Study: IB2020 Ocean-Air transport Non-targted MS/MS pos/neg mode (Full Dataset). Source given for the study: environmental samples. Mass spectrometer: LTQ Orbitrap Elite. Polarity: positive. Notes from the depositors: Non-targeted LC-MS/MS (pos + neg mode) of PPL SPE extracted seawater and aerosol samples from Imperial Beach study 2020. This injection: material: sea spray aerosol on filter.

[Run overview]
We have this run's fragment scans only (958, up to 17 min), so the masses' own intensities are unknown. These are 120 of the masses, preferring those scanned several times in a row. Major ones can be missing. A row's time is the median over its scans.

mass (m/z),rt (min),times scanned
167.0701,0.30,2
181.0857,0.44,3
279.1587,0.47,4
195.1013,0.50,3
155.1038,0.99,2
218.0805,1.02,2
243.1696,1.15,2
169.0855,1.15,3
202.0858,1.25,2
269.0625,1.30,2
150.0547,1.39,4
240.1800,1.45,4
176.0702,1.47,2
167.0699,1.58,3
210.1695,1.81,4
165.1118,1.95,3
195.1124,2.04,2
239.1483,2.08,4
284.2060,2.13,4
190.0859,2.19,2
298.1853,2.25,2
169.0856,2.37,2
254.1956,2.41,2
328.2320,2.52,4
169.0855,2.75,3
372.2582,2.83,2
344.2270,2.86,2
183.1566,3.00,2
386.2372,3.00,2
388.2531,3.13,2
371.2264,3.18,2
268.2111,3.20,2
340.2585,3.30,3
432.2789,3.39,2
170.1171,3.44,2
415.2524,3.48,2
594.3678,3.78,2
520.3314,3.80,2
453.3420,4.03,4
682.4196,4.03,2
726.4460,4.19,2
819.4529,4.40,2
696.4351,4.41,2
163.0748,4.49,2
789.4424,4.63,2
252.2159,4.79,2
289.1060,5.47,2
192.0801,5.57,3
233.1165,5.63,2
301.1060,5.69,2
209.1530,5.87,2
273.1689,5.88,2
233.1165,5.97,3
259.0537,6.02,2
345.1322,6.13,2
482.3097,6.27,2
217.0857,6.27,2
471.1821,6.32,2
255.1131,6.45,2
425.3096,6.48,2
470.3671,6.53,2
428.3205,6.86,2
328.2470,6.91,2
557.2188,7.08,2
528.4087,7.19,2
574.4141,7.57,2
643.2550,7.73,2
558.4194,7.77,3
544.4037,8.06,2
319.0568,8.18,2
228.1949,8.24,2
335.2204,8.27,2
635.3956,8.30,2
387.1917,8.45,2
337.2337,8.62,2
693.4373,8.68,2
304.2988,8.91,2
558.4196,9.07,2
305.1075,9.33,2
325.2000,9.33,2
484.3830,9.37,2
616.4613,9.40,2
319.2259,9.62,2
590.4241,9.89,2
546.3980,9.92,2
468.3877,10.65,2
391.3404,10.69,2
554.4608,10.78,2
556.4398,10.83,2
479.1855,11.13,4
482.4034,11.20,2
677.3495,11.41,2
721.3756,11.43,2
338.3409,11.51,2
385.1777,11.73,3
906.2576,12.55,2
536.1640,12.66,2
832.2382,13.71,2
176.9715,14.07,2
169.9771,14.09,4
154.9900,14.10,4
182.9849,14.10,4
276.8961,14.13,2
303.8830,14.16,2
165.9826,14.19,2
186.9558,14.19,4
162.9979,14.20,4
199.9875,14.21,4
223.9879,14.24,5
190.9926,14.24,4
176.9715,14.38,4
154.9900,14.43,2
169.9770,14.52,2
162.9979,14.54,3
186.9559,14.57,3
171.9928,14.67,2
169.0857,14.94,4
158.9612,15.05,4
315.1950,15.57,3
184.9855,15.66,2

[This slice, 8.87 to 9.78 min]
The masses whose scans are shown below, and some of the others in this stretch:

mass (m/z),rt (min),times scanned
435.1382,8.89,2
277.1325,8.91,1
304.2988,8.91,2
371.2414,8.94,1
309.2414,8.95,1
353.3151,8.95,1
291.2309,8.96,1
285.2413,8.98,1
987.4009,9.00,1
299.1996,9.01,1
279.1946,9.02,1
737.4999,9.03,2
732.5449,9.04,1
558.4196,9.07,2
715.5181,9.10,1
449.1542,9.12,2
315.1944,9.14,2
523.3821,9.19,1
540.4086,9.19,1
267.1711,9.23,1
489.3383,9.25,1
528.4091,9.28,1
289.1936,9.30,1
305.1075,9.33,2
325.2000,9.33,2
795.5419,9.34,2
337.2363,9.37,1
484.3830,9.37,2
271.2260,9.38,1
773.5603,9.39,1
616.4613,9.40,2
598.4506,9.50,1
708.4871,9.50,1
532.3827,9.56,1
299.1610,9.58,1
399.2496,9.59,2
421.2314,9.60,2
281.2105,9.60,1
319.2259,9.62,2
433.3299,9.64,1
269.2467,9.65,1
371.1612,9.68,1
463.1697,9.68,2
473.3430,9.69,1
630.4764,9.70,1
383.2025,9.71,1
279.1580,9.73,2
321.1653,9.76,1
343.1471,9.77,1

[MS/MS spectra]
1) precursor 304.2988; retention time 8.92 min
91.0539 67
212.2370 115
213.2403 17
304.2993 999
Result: Benzododecinium, CCCCCCCCCCCC[N+](C)(C)Cc1ccccc1 or a close isomer (C21H38N, [M]+). Estimated probability 0.97. Likely class: Benzene and substituted derivatives.
Assigned peaks:
m/z 91.0539 C7H7+
m/z 212.2370 C14H30N+
m/z 304.2993 C21H38N+ (precursor)

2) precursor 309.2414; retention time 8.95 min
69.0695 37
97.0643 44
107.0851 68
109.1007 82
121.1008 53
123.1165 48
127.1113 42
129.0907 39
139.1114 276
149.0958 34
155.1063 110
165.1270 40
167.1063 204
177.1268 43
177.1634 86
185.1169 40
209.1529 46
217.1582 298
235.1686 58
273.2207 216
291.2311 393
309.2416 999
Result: Composition C19H33O3+; not identified further. Estimated probability 1.00.
Assigned peaks:
m/z 69.0695 C5H9+
m/z 97.0643 C6H9O+
m/z 107.0851 C8H11+
m/z 109.1007 C8H13+
m/z 121.1008 C9H13+
m/z 123.1165 C9H15+
m/z 127.1113 C8H15O+
m/z 129.0907 C7H13O2+
m/z 139.1114 C9H15O+
m/z 149.0958 C10H13O+
m/z 155.1063 C9H15O2+
m/z 165.1270 C11H17O+
m/z 167.1063 C10H15O2+
m/z 177.1268 C12H17O+
m/z 177.1634 C13H21+
m/z 185.1169 C10H17O3+
m/z 209.1529 C13H21O2+
m/z 235.1686 C15H23O2+
m/z 273.2207 C19H29O+
m/z 291.2311 C19H31O2+
m/z 309.2416 C19H33O3+ (precursor)

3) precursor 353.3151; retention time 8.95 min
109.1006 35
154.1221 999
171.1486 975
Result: Likely formula C21H40N2O2 ([M+H]+, ion C21H41N2O2+). Estimated probability 0.87.
Assigned peaks:
m/z 154.1221 C9H16NO+
m/z 171.1486 C9H19N2O+

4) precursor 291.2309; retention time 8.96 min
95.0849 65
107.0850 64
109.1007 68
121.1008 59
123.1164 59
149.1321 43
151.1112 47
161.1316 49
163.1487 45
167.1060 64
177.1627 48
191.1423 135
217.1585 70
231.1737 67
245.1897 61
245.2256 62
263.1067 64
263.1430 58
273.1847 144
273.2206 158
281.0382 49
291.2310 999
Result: Composition C19H31O2+; not identified further. Estimated probability 0.98.
Assigned peaks:
m/z 95.0849 C7H11+
m/z 107.0850 C8H11+
m/z 109.1007 C8H13+
m/z 121.1008 C9H13+
m/z 123.1164 C9H15+
m/z 149.1321 C11H17+
m/z 151.1112 C10H15O+
m/z 161.1316 C12H17+
m/z 167.1060 C10H15O2+
m/z 177.1627 C13H21+
m/z 191.1423 C13H19O+
m/z 217.1585 C15H21O+
m/z 231.1737 C16H23O+
m/z 245.1897 C17H25O+
m/z 245.2256 C18H29+
m/z 273.2206 C19H29O+
m/z 291.2310 C19H31O2+ (precursor)

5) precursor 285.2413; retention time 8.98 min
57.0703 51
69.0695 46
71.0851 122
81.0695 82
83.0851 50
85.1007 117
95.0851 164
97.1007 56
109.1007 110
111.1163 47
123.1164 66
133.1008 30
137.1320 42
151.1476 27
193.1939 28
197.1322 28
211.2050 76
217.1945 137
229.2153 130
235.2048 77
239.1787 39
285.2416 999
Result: Composition C17H33O3+; not identified further. Estimated probability 1.00.
Assigned peaks:
m/z 57.0703 C4H9+
m/z 69.0695 C5H9+
m/z 71.0851 C5H11+
m/z 81.0695 C6H9+
m/z 83.0851 C6H11+
m/z 85.1007 C6H13+
m/z 95.0851 C7H11+
m/z 97.1007 C7H13+
m/z 109.1007 C8H13+
m/z 111.1163 C8H15+
m/z 123.1164 C9H15+
m/z 133.1008 C10H13+
m/z 137.1320 C10H17+
m/z 151.1476 C11H19+
m/z 193.1939 C14H25+
m/z 211.2050 C14H27O+
m/z 217.1945 C16H25+
m/z 229.2153 C14H29O2+
m/z 235.2048 C16H27O+
m/z 285.2416 C17H33O3+ (precursor)

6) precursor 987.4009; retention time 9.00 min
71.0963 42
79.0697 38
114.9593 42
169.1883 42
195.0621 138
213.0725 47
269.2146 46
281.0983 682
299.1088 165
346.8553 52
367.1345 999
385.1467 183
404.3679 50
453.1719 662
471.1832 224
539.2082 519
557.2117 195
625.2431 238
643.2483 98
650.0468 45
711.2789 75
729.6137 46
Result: Likely formula C44H68O23 ([M+Na]+, ion C44H68NaO23+). Estimated probability 0.93. Likely class: Carboxylic acids and derivatives.
Assigned peaks:
m/z 195.0621 C8H12NaO4+
m/z 213.0725 C8H14NaO5+
m/z 281.0983 C12H18NaO6+
m/z 299.1088 C12H20NaO7+
m/z 367.1345 C16H24NaO8+
m/z 453.1719 C20H30NaO10+
m/z 625.2431 C28H42NaO14+
m/z 711.2789 C32H48NaO16+
Possible structures for C44H68O23 [M+Na]+ (probability):
0.22 CC(O)CC(=O)OC(C)CC(=O)OC(C)CC(=O)OC(C)CC(=O)OC(C)CC(=O)OC(C)CC(=O)OC(C)CC(=O)OC(C)CC(=O)OC(C)CC(=O)OC(C)CC(=O)OC(C)CC(=O)O (in silico)
0.78 something else

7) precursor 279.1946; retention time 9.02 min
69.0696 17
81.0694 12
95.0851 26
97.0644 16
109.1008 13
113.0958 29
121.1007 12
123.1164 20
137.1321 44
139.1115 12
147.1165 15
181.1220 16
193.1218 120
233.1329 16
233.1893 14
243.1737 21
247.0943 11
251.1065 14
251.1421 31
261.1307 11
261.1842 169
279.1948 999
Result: Composition C17H27O3+; not identified further. Estimated probability 0.99.
Assigned peaks:
m/z 69.0696 C5H9+
m/z 81.0694 C6H9+
m/z 95.0851 C7H11+
m/z 97.0644 C6H9O+
m/z 109.1008 C8H13+
m/z 113.0958 C7H13O+
m/z 121.1007 C9H13+
m/z 123.1164 C9H15+
m/z 137.1321 C10H17+
m/z 139.1115 C9H15O+
m/z 147.1165 C11H15+
m/z 181.1220 C11H17O2+
m/z 193.1218 C12H17O2+
m/z 233.1893 C16H25O+
m/z 243.1737 C17H23O+
m/z 261.1842 C17H25O2+
m/z 279.1948 C17H27O3+ (precursor)

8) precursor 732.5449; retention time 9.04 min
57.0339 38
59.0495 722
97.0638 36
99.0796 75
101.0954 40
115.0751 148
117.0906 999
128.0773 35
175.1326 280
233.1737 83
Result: PPG (12), CC(O)COC(C)COC(C)COC(C)COC(C)COC(C)COC(C)COC(C)COC(C)COC(C)COC(C)COC(C)CO; C36H74O13, [M+NH4]+. No standard was run. Estimated probability 0.94. Likely class: Organooxygen compounds.
Assigned peaks:
m/z 59.0495 C3H7O+
m/z 99.0796 C6H11O+
m/z 101.0954 C6H13O+
m/z 115.0751 C6H11O2+
m/z 117.0906 C6H13O2+
m/z 175.1326 C9H19O3+
m/z 233.1737 C12H25O4+
Possible structures for C36H74O13 [M+NH4]+ (probability):
0.94 PPG (12), CC(O)COC(C)COC(C)COC(C)COC(C)COC(C)COC(C)COC(C)COC(C)COC(C)COC(C)COC(C)CO
0.06 something else

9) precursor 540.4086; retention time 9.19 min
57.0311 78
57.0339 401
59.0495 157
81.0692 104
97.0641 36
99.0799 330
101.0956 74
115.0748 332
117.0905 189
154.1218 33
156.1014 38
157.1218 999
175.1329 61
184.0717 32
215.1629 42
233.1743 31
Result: Likely formula C27H54O9 ([M+NH4]+, ion C27H58NO9+). Estimated probability 0.95. Likely class: Organooxygen compounds.
Assigned peaks:
m/z 57.0339 C3H5O+
m/z 59.0495 C3H7O+
m/z 81.0692 C6H9+
m/z 99.0799 C6H11O+
m/z 101.0956 C6H13O+
m/z 115.0748 C6H11O2+
m/z 117.0905 C6H13O2+
m/z 157.1218 C9H17O2+
m/z 175.1329 C9H19O3+
m/z 215.1629 C12H23O3+
Possible structures for C27H54O9 [M+NH4]+ (probability):
0.09 C=CCOCC(C)OCC(C)OCC(C)OCC(C)OCC(C)OCC(C)OCC(C)OCC(C)O (in silico)
0.08 C=CCOC(C)COC(C)COC(C)COC(C)COC(C)COC(C)COC(C)COC(C)CO (in silico)
0.83 something else

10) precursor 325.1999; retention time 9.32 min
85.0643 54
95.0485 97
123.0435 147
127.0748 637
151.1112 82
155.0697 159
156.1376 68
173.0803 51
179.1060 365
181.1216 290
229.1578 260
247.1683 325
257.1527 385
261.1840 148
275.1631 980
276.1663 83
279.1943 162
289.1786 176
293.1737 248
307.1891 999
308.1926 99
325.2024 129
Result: Composition C18H29O5+; not identified further. Estimated probability 1.00.
Assigned peaks:
m/z 85.0643 C5H9O+
m/z 95.0485 C6H7O+
m/z 123.0435 C7H7O2+
m/z 127.0748 C7H11O2+
m/z 151.1112 C10H15O+
m/z 155.0697 C8H11O3+
m/z 173.0803 C8H13O4+
m/z 179.1060 C11H15O2+
m/z 181.1216 C11H17O2+
m/z 229.1578 C16H21O+
m/z 247.1683 C16H23O2+
m/z 257.1527 C17H21O2+
m/z 261.1840 C17H25O2+
m/z 275.1631 C17H23O3+
m/z 279.1943 C17H27O3+
m/z 289.1786 C18H25O3+
m/z 293.1737 C17H25O4+
m/z 307.1891 C18H27O4+
m/z 325.2024 C18H29O5+ (precursor)

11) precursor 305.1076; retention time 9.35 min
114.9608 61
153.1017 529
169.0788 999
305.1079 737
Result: diazinon, CCOP(=S)(OCC)Oc1cc(C)nc(C(C)C)n1; C12H21N2O3PS, [M+H]+. No standard was run. Estimated probability 0.93. Likely class: Carboxylic acids and derivatives.
Assigned peaks:
m/z 114.9608 H4O3PS+
m/z 169.0788 C8H13N2S+
m/z 305.1079 C12H22N2O3PS+ (precursor)
Possible structures for C12H21N2O3PS [M+H]+ (probability):
0.93 diazinon, CCOP(=S)(OCC)Oc1cc(C)nc(C(C)C)n1
0.07 something else

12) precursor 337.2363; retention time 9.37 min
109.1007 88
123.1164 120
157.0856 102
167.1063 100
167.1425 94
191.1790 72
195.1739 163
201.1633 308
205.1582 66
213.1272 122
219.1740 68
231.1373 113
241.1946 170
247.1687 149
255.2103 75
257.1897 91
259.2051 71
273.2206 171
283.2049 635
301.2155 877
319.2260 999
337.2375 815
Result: Composition C20H33O4+; not identified further. Estimated probability 1.00.
Assigned peaks:
m/z 109.1007 C8H13+
m/z 123.1164 C9H15+
m/z 157.0856 C8H13O3+
m/z 167.1063 C10H15O2+
m/z 167.1425 C11H19O+
m/z 191.1790 C14H23+
m/z 195.1739 C13H23O+
m/z 201.1633 C15H21+
m/z 205.1582 C14H21O+
m/z 219.1740 C15H23O+
m/z 241.1946 C18H25+
m/z 247.1687 C16H23O2+
m/z 255.2103 C19H27+
m/z 257.1897 C18H25O+
m/z 259.2051 C18H27O+
m/z 273.2206 C19H29O+
m/z 283.2049 C20H27O+
m/z 301.2155 C20H29O2+
m/z 319.2260 C20H31O3+
m/z 337.2375 C20H33O4+ (precursor)

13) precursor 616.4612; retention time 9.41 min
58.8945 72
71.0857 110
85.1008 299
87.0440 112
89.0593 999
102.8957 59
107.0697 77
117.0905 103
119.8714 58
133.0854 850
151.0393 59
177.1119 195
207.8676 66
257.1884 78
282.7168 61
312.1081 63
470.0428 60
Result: Likely formula C30H62O11 ([M+NH4]+, ion C30H66NO11+). Estimated probability 0.94. Likely class: Organooxygen compounds.
Assigned peaks:
m/z 71.0857 C5H11+
m/z 85.1008 C6H13+
m/z 87.0440 C4H7O2+
m/z 89.0593 C4H9O2+
m/z 107.0697 C4H11O3+
m/z 117.0905 C6H13O2+
m/z 133.0854 C6H13O3+
m/z 151.0393 C8H7O3+
m/z 177.1119 C8H17O4+
m/z 257.1884 C18H25O+
Possible structures for C30H62O11 [M+NH4]+ (probability):
0.46 CCCCCCCCCCOCCOCCOCCOCCOCCOCCOCCOCCOCCOCCO
0.54 something else

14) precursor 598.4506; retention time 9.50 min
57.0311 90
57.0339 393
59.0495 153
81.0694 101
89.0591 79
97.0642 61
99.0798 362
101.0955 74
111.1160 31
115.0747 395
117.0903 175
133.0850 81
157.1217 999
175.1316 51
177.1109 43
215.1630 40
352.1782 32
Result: Likely formula C30H60O10 ([M+NH4]+, ion C30H64NO10+). Estimated probability 0.94. Likely class: Organooxygen compounds.
Assigned peaks:
m/z 57.0339 C3H5O+
m/z 59.0495 C3H7O+
m/z 81.0694 C6H9+
m/z 89.0591 C4H9O2+
m/z 97.0642 C6H9O+
m/z 99.0798 C6H11O+
m/z 101.0955 C6H13O+
m/z 115.0747 C6H11O2+
m/z 117.0903 C6H13O2+
m/z 133.0850 C6H13O3+
m/z 157.1217 C9H17O2+
m/z 175.1316 C9H19O3+
m/z 177.1109 C8H17O4+
m/z 215.1630 C12H23O3+
Possible structures for C30H60O10 [M+NH4]+ (probability):
0.09 C=CCOC(C)COC(C)COC(C)COC(C)COC(C)COC(C)COC(C)COC(C)COC(C)CO (in silico)
0.08 C=CCOCC(C)OCC(C)OCC(C)OCC(C)OCC(C)OCC(C)OCC(C)OCC(C)OCC(C)O (in silico)
0.83 something else

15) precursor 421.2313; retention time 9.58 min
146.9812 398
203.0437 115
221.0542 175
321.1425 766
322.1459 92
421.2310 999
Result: Likely formula C18H39O7P ([M+Na]+, ion C18H39NaO7P+). Estimated probability 1.00. Likely class: Organic phosphoric acids and derivatives.
Assigned peaks:
m/z 146.9812 C2H5NaO4P+
m/z 203.0437 C6H13NaO4P+
m/z 221.0542 C6H15NaO5P+
m/z 321.1425 C12H27NaO6P+
m/z 421.2310 C18H39NaO7P+ (precursor)
Possible structures for C18H39O7P [M+Na]+ (probability):
0.17 Tri(butoxyethyl)phosphate, CCCCOCCOP(=O)(OCCOCCCC)OCCOCCCC
0.83 something else

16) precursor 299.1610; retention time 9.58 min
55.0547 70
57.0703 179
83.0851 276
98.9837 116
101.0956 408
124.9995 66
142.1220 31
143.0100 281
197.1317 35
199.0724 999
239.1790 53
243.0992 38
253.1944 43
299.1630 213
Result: Tentative: Bis(2-butoxyethyl) hydrogen phosphate (C12H27O6P, [M+H]+), CCCCOCCOP(=O)(O)OCCOCCCC, or a close isomer.
Assigned peaks:
m/z 55.0547 C4H7+
m/z 57.0703 C4H9+
m/z 83.0851 C6H11+
m/z 98.9837 H4O4P+
m/z 101.0956 C6H13O+
m/z 143.0100 C2H8O5P+
m/z 199.0724 C6H16O5P+
m/z 243.0992 C8H20O6P+
m/z 299.1630 C12H28O6P+ (precursor)

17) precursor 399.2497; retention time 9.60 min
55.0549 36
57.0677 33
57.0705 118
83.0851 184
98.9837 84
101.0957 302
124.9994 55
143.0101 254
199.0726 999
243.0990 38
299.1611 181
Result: Appears at about the same time as scan 15, and the two masses fit one molecule, C18H39O7P, as [M+Na]+ there and [M+H]+ here. Neutral formula C18H39O7P ([M+H]+); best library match Tri(butoxyethyl)phosphate, SMILES O(CCOCCCC)P(=O)(OCCOCCCC)OCCOCCCC. Belongs to Organic acids and derivatives / Organic phosphoric acids and derivatives.
Assigned peaks:
m/z 57.0705 C4H9+
m/z 83.0851 C6H11+
m/z 98.9837 H4O4P+
m/z 101.0957 C6H13O+
m/z 124.9994 C2H6O4P+
m/z 143.0101 C2H8O5P+
m/z 199.0726 C6H16O5P+
m/z 243.0990 C8H20O6P+
m/z 299.1611 C12H28O6P+

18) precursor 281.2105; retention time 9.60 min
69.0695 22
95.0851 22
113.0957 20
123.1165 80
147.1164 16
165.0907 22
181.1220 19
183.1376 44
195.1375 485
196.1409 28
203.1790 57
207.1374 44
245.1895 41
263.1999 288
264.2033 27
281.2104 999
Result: Composition C17H29O3+; not identified further. Estimated probability 1.00.
Assigned peaks:
m/z 69.0695 C5H9+
m/z 95.0851 C7H11+
m/z 113.0957 C7H13O+
m/z 123.1165 C9H15+
m/z 165.0907 C10H13O2+
m/z 183.1376 C11H19O2+
m/z 195.1375 C12H19O2+
m/z 203.1790 C15H23+
m/z 207.1374 C13H19O2+
m/z 245.1895 C17H25O+
m/z 263.1999 C17H27O2+
m/z 281.2104 C17H29O3+ (precursor)

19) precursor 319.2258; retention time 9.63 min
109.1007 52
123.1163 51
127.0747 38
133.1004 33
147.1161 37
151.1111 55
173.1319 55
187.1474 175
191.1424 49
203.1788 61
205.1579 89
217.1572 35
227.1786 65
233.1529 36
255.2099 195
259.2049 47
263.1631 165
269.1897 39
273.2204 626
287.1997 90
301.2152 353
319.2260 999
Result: Likely formula C20H30O3 ([M+H]+, ion C20H31O3+). Estimated probability 0.85.
Assigned peaks:
m/z 109.1007 C8H13+
m/z 123.1163 C9H15+
m/z 127.0747 C7H11O2+
m/z 133.1004 C10H13+
m/z 147.1161 C11H15+
m/z 151.1111 C10H15O+
m/z 173.1319 C13H17+
m/z 187.1474 C14H19+
m/z 191.1424 C13H19O+
m/z 203.1788 C15H23+
m/z 205.1579 C14H21O+
m/z 217.1572 C15H21O+
m/z 227.1786 C17H23+
m/z 233.1529 C15H21O2+
m/z 255.2099 C19H27+
m/z 259.2049 C18H27O+
m/z 263.1631 C16H23O3+
m/z 269.1897 C19H25O+
m/z 273.2204 C19H29O+
m/z 287.1997 C19H27O2+
m/z 301.2152 C20H29O2+
m/z 319.2260 C20H31O3+ (precursor)
Possible structures for C20H30O3 [M+H]+ (probability):
0.17 Steviol, C=C1CC23CCC4C(C)(C(=O)O)CCCC4(C)C2CCC1(O)C3
0.04 C=CC1(C)CCC2C(C1)C(=O)CC1C(C)(C(=O)O)CCCC21C
0.79 something else

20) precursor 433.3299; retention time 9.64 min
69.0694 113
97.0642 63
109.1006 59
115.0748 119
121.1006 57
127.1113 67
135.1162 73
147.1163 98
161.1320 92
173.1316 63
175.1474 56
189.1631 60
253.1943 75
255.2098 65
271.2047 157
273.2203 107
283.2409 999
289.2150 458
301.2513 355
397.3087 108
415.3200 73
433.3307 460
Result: Composition C27H45O4+; not identified further. Estimated probability 1.00.
Assigned peaks:
m/z 69.0694 C5H9+
m/z 97.0642 C6H9O+
m/z 109.1006 C8H13+
m/z 115.0748 C6H11O2+
m/z 121.1006 C9H13+
m/z 127.1113 C8H15O+
m/z 135.1162 C10H15+
m/z 147.1163 C11H15+
m/z 161.1320 C12H17+
m/z 173.1316 C13H17+
m/z 175.1474 C13H19+
m/z 189.1631 C14H21+
m/z 255.2098 C19H27+
m/z 271.2047 C19H27O+
m/z 273.2203 C19H29O+
m/z 283.2409 C21H31+
m/z 289.2150 C19H29O2+
m/z 301.2513 C21H33O+
m/z 397.3087 C27H41O2+
m/z 415.3200 C27H43O3+
m/z 433.3307 C27H45O4+ (precursor)

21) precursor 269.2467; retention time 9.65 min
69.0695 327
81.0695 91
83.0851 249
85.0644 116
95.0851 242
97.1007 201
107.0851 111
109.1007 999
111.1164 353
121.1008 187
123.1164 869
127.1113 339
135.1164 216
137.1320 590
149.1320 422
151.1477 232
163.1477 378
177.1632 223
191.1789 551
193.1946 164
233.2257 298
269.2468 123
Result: Likely formula C17H32O2 ([M+H]+, ion C17H33O2+). Estimated probability 0.85.
Assigned peaks:
m/z 69.0695 C5H9+
m/z 81.0695 C6H9+
m/z 83.0851 C6H11+
m/z 85.0644 C5H9O+
m/z 95.0851 C7H11+
m/z 97.1007 C7H13+
m/z 107.0851 C8H11+
m/z 109.1007 C8H13+
m/z 111.1164 C8H15+
m/z 121.1008 C9H13+
m/z 123.1164 C9H15+
m/z 127.1113 C8H15O+
m/z 135.1164 C10H15+
m/z 137.1320 C10H17+
m/z 151.1477 C11H19+
m/z 191.1789 C14H23+
m/z 193.1946 C14H25+
m/z 233.2257 C17H29+
m/z 269.2468 C17H33O2+ (precursor)
Possible structures for C17H32O2 [M+H]+ (probability):
0.16 CC(O)CC1C(C)(O)CCC2C(C)(C)CCCC21C
0.84 something else

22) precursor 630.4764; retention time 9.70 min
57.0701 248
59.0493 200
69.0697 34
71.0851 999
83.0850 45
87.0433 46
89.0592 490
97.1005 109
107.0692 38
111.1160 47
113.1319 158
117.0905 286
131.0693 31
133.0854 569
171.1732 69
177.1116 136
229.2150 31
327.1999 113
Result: Likely formula C31H64O11 ([M+NH4]+, ion C31H68NO11+). Estimated probability 0.94. Likely class: Organooxygen compounds.
Assigned peaks:
m/z 57.0701 C4H9+
m/z 59.0493 C3H7O+
m/z 71.0851 C5H11+
m/z 83.0850 C6H11+
m/z 87.0433 C4H7O2+
m/z 89.0592 C4H9O2+
m/z 97.1005 C7H13+
m/z 111.1160 C8H15+
m/z 113.1319 C8H17+
m/z 117.0905 C6H13O2+
m/z 133.0854 C6H13O3+
m/z 171.1732 C11H23O+
m/z 177.1116 C8H17O4+
m/z 327.1999 C14H31O8+
Possible structures for C31H64O11 [M+NH4]+ (probability):
0.15 CCCCCCCCOCC(C)OCC(C)OCC(C)OCCOCCOCCOCCOCCOCCOCCO (in silico)
0.03 CCCCCCCCCCCOCCOCCOCCOCCOCCOCCOCCOCCOCCOCCO
0.82 something else

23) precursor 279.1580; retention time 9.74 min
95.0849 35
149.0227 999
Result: Dibutyl phthalate, C16H22O4, [M+H]+, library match (level 2). SMILES CCCCOC(=O)c1ccccc1C(=O)OCCCC Isomers are not excluded. Class: Benzenoids > Benzene and substituted derivatives.
Assigned peaks:
m/z 95.0849 C7H11+
m/z 149.0227 C8H5O3+

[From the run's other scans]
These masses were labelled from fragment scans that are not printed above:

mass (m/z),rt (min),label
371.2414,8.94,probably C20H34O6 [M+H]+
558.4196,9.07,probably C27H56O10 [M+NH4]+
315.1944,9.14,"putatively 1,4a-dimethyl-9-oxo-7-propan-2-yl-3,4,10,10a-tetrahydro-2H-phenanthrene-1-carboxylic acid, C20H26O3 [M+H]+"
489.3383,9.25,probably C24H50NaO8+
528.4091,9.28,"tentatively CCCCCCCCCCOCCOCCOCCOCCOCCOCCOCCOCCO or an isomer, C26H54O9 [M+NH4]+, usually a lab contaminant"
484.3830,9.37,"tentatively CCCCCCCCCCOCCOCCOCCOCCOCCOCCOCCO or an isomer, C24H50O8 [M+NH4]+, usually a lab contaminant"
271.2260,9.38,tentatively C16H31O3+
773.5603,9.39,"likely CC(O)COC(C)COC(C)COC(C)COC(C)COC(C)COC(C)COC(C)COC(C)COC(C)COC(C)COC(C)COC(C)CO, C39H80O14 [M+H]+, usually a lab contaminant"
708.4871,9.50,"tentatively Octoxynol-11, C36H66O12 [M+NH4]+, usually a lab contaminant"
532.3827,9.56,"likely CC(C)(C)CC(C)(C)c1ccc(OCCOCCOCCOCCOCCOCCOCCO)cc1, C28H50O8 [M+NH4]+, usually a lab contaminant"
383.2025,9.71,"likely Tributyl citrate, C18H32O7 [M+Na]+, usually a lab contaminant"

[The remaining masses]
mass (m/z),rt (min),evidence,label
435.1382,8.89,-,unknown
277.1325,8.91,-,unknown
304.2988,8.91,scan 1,"Benzododecinium or an isomer, C21H38N [M]+, usually a lab contaminant"
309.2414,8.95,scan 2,C19H33O3+
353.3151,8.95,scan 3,probably C21H40N2O2 [M+H]+
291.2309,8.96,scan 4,C19H31O2+
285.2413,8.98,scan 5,C17H33O3+
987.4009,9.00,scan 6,probably C44H68O23 [M+Na]+
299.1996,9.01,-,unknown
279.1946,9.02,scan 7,C17H27O3+
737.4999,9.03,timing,"probably [M+Na]+ of the molecule that gives 732.5449 (PPG (12)), usually a lab contaminant"
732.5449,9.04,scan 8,"PPG (12), C36H74O13 [M+NH4]+, usually a lab contaminant"
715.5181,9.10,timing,"probably [M+H]+ of the molecule that gives 732.5449 (PPG (12)), usually a lab contaminant"
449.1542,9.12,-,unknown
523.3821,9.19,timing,probably [M+H]+ of the molecule that gives 540.4086 (C27H54O9)
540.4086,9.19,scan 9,probably C27H54O9 [M+NH4]+
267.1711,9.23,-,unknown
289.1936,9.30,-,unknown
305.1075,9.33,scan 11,"diazinon, C12H21N2O3PS [M+H]+"
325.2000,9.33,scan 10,C18H29O5+
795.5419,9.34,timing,"probably [M+Na]+ of the molecule that gives 773.5603 (C39H80O14), usually a lab contaminant"
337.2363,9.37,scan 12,C20H33O4+
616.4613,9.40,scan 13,probably C30H62O11 [M+NH4]+
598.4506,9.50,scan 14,probably C30H60O10 [M+NH4]+
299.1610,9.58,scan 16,"tentatively Bis(2-butoxyethyl) hydrogen phosphate or an isomer, C12H27O6P [M+H]+, usually a lab contaminant"
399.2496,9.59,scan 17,"putatively Tri(butoxyethyl)phosphate, C18H39O7P [M+H]+, usually a lab contaminant"
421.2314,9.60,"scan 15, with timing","probably [M+Na]+ of the molecule that gives 399.2496 (putatively Tri(butoxyethyl)phosphate), usually a lab contaminant"
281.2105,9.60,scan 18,C17H29O3+
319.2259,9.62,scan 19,probably C20H30O3 [M+H]+
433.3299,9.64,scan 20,C27H45O4+
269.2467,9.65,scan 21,probably C17H32O2 [M+H]+
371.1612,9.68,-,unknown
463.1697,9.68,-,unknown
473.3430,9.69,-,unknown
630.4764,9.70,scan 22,probably C31H64O11 [M+NH4]+
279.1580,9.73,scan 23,"putatively Dibutyl phthalate or an isomer, C16H22O4 [M+H]+, usually a lab contaminant"
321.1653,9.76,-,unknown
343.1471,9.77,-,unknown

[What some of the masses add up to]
- At 9.04 min, 3 masses probably come from one molecule, PPG (12) (C36H74O13), usually a lab contaminant: 732.5449 [M+NH4]+, 715.5181 [M+H]+ and 737.4999 [M+Na]+.
- At 9.19 min, 2 masses probably come from one molecule, C27H54O9: 540.4086 [M+NH4]+ and 523.3821 [M+H]+.
- At 9.39 min, 2 masses probably come from one molecule, likely CC(O)COC(C)COC(C)COC(C)COC(C)COC(C)COC(C)COC(C)COC(C)COC(C)COC(C)COC(C)COC(C)CO (C39H80O14), usually a lab contaminant: 773.5603 [M+H]+ and 795.5419 [M+Na]+.
- At 9.59 min, 2 masses probably come from one molecule, putatively Tri(butoxyethyl)phosphate (C18H39O7P), usually a lab contaminant: 399.2496 [M+H]+ and 421.2314 [M+Na]+.